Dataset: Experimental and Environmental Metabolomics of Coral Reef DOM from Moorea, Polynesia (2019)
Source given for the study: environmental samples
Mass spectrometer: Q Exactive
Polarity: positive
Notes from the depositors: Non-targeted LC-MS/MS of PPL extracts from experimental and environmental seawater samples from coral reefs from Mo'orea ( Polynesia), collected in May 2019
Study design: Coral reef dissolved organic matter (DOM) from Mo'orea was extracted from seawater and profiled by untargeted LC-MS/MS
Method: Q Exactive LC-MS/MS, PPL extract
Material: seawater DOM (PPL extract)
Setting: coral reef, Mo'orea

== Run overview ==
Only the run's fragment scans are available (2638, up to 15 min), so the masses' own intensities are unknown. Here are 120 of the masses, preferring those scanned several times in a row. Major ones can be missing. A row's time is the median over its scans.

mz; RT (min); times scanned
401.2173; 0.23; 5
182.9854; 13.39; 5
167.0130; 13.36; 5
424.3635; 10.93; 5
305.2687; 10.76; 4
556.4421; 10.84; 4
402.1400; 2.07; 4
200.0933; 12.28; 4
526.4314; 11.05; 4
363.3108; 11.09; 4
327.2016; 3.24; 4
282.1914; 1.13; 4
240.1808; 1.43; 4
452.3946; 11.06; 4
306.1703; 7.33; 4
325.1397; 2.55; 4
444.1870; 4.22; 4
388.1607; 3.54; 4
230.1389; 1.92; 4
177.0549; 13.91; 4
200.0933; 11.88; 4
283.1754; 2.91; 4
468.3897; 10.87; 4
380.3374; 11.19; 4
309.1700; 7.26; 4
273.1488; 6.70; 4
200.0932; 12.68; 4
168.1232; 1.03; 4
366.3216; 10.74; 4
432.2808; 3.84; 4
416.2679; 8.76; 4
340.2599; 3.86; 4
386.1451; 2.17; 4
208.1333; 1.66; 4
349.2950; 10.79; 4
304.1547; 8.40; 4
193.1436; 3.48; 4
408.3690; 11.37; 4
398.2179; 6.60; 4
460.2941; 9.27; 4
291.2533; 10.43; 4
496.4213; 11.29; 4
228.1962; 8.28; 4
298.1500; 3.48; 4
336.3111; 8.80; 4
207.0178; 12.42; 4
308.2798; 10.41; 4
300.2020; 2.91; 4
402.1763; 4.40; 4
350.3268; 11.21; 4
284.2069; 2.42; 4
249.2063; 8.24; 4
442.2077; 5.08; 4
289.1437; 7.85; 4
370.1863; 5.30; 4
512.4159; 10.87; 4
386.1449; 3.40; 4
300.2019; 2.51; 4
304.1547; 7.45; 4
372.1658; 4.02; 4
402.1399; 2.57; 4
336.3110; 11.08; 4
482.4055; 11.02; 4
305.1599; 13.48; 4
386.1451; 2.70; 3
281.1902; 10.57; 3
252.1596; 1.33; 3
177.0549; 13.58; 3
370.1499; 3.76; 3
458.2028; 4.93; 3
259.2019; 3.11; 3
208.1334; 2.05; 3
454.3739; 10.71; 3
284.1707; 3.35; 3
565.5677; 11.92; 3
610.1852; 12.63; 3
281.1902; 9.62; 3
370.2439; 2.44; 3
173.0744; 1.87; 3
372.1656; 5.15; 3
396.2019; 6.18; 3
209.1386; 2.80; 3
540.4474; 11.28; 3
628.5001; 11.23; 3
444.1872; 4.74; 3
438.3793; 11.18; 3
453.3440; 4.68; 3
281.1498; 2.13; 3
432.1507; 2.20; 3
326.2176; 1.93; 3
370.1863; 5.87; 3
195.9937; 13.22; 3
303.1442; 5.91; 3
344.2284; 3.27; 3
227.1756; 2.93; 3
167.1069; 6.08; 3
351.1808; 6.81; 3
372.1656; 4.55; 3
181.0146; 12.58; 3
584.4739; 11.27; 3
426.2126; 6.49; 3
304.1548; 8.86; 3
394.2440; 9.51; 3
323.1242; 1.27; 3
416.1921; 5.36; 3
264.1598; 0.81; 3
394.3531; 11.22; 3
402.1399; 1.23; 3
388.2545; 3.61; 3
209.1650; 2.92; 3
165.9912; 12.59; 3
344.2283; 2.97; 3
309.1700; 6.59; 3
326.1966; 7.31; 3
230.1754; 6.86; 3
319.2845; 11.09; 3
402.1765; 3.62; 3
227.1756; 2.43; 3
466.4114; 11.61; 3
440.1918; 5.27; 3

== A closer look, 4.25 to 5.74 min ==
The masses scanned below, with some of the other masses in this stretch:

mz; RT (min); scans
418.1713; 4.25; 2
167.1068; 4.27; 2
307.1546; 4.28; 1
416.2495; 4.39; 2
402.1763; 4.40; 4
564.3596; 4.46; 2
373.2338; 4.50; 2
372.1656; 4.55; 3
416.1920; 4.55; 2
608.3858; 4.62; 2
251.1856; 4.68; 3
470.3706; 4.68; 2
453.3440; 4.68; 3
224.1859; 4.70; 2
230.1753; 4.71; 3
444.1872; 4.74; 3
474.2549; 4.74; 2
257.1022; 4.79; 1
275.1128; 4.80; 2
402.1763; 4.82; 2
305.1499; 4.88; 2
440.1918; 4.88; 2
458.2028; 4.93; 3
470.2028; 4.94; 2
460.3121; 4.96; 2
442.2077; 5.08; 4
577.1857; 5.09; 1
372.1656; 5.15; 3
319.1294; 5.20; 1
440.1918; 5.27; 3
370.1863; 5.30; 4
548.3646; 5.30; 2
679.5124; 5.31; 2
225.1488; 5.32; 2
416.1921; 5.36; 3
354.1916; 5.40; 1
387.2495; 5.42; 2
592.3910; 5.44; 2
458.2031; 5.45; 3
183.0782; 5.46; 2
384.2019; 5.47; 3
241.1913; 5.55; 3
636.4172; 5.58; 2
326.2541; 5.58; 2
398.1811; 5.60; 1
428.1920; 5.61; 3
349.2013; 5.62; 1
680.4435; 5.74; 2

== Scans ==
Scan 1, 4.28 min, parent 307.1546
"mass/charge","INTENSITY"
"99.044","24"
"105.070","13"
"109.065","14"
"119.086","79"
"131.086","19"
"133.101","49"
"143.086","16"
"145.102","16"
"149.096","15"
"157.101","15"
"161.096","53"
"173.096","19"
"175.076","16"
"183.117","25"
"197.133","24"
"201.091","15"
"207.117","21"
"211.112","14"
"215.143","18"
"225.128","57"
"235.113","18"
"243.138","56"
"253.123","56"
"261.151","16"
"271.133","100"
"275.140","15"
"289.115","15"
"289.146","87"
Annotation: Neutral losses: 2 H2O to 271.133, 3 H2O to 253.123, CH2O2 + H2O to 243.138, C6H10O4 to 161.096. Low-mass fragments fit 145.102 C11H13+, 133.101 C10H13+, 131.086 C10H11+, 119.086 C9H11+, 99.044 C5H7O2+.

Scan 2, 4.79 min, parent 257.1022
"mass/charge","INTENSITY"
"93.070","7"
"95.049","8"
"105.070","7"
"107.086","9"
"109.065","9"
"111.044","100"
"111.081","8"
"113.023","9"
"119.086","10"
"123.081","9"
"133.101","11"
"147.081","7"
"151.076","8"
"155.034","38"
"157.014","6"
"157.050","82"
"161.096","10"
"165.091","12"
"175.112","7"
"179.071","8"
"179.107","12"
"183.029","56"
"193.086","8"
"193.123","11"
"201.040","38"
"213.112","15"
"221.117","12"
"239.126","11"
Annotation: The ion is C12H17O6+. Estimated probability 0.99.

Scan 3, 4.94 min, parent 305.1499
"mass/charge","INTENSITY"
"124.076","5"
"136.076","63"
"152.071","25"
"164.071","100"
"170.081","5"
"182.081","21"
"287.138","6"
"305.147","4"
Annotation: The ion is C16H21N2O4+. Estimated probability 1.00. Likely class: Pyridines and derivatives.

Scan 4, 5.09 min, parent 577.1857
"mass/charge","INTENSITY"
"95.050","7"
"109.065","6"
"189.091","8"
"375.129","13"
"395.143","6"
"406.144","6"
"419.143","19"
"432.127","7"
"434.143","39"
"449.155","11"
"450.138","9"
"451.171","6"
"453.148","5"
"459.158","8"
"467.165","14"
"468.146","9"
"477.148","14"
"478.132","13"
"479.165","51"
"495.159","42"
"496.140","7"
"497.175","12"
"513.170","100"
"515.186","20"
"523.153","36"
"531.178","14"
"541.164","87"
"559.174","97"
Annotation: Candidate ion formulas, none certain: C27H33N2O10S+ 0.70. Top candidate: [M+H]+ of C27H32N2O10S. Neutral losses: H2O to 559.174, 2 H2O to 541.164, 3 H2O to 523.153, CH2O2 + H2O to 513.170. Low-mass fragments fit 109.065 C7H9O+, 95.050 C6H7O+.

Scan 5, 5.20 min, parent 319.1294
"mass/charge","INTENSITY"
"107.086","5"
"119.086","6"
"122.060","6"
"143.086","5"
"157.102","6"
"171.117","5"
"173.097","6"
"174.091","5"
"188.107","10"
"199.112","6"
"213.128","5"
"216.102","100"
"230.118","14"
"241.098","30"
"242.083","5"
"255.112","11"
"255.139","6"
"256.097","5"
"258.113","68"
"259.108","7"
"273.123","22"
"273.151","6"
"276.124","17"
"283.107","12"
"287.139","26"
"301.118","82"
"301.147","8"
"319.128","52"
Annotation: The ion is C16H19N2O5+. Estimated probability 0.98.

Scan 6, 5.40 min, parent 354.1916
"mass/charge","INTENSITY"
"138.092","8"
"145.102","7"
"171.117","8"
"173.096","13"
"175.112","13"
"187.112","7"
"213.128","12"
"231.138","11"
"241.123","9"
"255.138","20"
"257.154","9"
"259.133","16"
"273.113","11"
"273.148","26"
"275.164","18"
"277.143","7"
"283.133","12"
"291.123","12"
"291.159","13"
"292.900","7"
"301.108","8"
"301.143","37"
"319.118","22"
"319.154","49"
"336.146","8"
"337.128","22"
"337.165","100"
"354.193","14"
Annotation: The ion is C18H28NO6+. Estimated probability 1.00.

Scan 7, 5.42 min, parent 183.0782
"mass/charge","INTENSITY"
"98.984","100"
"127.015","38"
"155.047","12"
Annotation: [M+H]+ of C6H15O4P: Triethyl phosphate, CCOP(=O)(OCC)OCC. Estimated probability 0.98.
Chance of each structure for C6H15O4P [M+H]+: Triethyl phosphate, CCOP(=O)(OCC)OCC, p=98%; not listed, p=2%

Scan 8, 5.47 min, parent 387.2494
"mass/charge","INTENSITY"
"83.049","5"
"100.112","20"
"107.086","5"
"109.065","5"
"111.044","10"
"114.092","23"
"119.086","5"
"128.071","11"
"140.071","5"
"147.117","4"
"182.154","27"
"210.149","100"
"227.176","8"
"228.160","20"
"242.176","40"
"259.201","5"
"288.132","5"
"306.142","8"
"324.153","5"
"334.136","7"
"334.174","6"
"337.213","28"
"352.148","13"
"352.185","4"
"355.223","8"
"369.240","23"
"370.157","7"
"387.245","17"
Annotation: Likely formula C19H34N2O6 ([M+H]+, ion C19H35N2O6+). Estimated probability 0.96.

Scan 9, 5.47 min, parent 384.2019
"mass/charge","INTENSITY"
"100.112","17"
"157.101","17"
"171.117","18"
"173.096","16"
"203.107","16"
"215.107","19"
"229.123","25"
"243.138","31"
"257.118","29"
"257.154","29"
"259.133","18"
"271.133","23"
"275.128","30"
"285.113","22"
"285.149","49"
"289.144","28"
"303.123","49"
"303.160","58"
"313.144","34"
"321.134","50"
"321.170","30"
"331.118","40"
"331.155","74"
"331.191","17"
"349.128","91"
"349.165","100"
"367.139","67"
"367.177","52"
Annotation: Likely formula C19H26O7 ([M+NH4]+, ion C19H30NO7+). Estimated probability 0.98.

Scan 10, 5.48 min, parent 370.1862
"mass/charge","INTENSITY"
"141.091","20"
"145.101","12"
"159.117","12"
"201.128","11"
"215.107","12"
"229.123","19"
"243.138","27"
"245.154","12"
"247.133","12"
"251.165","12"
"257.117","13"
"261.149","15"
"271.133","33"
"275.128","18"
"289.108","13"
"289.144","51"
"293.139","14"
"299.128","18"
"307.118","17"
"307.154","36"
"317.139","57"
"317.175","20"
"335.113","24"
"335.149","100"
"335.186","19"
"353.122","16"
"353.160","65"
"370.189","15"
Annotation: Likely formula C18H24O7 ([M+NH4]+, ion C18H28NO7+). Estimated probability 0.99.

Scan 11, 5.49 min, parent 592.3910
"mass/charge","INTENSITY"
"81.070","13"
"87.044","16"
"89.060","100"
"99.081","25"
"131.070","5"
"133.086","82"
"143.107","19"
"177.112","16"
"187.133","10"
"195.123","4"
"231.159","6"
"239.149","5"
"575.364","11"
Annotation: Likely formula C26H54O13 ([M+NH4]+, ion C26H58NO13+). Estimated probability 0.99. Likely class: Organooxygen compounds.

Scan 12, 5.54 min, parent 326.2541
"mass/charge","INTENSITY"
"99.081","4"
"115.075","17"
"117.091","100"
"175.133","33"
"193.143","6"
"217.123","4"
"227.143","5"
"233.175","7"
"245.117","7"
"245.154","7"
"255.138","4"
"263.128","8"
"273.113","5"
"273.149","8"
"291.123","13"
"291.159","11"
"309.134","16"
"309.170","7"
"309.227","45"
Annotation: Likely formula C15H32O6 ([M+NH4]+, ion C15H36NO6+). Estimated probability 0.99. Likely class: Organooxygen compounds.

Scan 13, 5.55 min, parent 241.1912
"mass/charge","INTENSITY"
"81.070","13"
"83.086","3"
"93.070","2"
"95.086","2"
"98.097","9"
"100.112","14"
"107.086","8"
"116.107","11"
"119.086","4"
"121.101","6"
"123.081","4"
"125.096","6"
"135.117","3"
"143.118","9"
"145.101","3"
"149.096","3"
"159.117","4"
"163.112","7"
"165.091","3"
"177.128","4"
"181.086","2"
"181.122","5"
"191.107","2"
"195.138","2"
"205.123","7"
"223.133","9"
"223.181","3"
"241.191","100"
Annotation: Likely formula C13H24N2O2 ([M+H]+, ion C13H25N2O2+). Estimated probability 0.93.
Chance of each structure for C13H24N2O2 [M+H]+: 1-cyclohexyl-3-(4-hydroxycyclohexyl)urea, O=C(NC1CCCCC1)NC1CCC(O)CC1, p=19%; not listed, p=81%

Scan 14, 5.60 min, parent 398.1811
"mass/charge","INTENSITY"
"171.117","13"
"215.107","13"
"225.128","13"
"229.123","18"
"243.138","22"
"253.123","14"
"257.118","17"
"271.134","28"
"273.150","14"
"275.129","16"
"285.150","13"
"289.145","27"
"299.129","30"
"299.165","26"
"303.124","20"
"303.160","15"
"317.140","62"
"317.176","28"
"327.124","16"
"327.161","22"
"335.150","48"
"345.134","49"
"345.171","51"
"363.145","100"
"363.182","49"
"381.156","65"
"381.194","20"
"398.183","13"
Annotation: Likely formula C19H24O8 ([M+NH4]+, ion C19H28NO8+). Estimated probability 0.98.

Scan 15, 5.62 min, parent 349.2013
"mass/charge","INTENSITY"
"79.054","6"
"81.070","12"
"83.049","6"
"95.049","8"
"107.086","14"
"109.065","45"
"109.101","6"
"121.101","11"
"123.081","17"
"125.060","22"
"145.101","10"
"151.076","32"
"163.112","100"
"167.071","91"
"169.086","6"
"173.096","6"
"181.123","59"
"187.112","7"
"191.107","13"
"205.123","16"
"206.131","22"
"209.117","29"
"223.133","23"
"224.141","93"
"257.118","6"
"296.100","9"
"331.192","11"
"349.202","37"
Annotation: The ion is C20H29O5+. Estimated probability 1.00.

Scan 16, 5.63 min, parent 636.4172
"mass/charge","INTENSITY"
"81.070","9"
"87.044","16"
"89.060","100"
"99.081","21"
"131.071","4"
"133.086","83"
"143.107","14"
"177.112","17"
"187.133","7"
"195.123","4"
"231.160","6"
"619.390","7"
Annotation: Likely formula C28H58O14 ([M+NH4]+, ion C28H62NO14+). Estimated probability 0.99.

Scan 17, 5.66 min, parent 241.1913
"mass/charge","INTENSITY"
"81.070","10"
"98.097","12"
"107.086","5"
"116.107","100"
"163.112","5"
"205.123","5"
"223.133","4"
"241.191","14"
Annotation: The ion is C13H25N2O2+. Estimated probability 1.00.

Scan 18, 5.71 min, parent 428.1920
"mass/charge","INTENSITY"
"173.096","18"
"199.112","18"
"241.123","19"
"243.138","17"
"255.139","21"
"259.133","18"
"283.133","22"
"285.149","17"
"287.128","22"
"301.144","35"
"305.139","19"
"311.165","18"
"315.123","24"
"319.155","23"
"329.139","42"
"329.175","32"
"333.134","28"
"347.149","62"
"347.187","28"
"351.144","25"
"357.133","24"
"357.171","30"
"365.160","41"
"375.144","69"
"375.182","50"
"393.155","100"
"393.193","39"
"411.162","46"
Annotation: Likely formula C20H26O9 ([M+NH4]+, ion C20H30NO9+). Estimated probability 0.96.

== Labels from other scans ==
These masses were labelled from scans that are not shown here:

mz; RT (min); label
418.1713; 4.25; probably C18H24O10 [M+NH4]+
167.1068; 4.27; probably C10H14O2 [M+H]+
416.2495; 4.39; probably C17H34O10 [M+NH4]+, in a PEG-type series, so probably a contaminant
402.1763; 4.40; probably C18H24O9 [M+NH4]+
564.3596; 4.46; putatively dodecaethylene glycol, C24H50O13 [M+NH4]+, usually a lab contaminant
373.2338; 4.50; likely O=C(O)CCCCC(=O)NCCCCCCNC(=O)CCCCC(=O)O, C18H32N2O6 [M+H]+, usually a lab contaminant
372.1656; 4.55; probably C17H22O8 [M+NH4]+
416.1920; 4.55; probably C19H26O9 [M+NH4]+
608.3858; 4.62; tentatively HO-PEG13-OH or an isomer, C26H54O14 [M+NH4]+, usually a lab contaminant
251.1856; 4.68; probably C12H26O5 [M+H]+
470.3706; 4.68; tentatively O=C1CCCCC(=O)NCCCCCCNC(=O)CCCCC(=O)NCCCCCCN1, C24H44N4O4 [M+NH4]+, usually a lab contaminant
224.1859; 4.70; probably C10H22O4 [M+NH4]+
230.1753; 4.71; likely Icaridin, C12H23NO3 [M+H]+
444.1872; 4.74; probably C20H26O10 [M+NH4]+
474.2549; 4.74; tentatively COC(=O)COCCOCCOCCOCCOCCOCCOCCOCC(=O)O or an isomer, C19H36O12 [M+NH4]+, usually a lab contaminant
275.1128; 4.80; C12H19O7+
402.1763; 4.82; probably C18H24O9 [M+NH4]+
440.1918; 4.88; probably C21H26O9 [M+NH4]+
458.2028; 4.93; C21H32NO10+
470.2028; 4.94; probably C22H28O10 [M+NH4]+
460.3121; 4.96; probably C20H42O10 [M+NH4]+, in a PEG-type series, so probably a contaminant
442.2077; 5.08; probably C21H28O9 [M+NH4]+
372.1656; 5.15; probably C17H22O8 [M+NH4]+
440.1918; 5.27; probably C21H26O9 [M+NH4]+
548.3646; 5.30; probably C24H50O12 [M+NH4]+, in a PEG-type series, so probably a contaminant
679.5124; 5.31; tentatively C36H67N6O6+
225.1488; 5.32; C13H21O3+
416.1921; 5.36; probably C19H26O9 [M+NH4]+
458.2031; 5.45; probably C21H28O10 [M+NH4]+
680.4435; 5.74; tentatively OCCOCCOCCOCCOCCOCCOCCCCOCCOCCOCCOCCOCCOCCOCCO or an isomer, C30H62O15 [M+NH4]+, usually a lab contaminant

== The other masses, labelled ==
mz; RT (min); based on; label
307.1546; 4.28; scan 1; unknown
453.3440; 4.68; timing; probably [M+H]+ of the molecule that gives 470.3706 (tentatively O=C1CCCCC(=O)NCCCCCCNC(=O)CCCCC(=O)NCCCCCCN1), usually a lab contaminant
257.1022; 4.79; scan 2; C12H17O6+
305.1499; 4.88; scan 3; C16H21N2O4+
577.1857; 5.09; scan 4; unknown
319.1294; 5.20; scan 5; C16H19N2O5+
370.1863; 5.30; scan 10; probably C18H24O7 [M+NH4]+
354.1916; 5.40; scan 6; C18H28NO6+
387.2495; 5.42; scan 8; probably C19H34N2O6 [M+H]+
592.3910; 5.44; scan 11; probably C26H54O13 [M+NH4]+, in a PEG-type series, so probably a contaminant
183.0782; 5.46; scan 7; Triethyl phosphate, C6H15O4P [M+H]+, usually a lab contaminant
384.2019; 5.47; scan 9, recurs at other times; probably C19H26O7 [M+NH4]+ (perhaps background, or a peak's tail)
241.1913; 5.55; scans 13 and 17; probably C13H24N2O2 [M+H]+
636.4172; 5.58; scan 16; probably C28H58O14 [M+NH4]+, in a PEG-type series, so probably a contaminant
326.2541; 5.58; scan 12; probably C15H32O6 [M+NH4]+
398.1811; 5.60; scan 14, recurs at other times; probably C19H24O8 [M+NH4]+ (perhaps background, or a peak's tail)
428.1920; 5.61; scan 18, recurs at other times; probably C20H26O9 [M+NH4]+ (perhaps background, or a peak's tail)
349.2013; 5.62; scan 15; C20H29O5+

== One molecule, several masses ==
- At 4.68 min, 2 masses probably come from one molecule, tentatively O=C1CCCCC(=O)NCCCCCCNC(=O)CCCCC(=O)NCCCCCCN1 (C24H44N4O4), usually a lab contaminant: 470.3706 [M+NH4]+ and 453.3440 [M+H]+.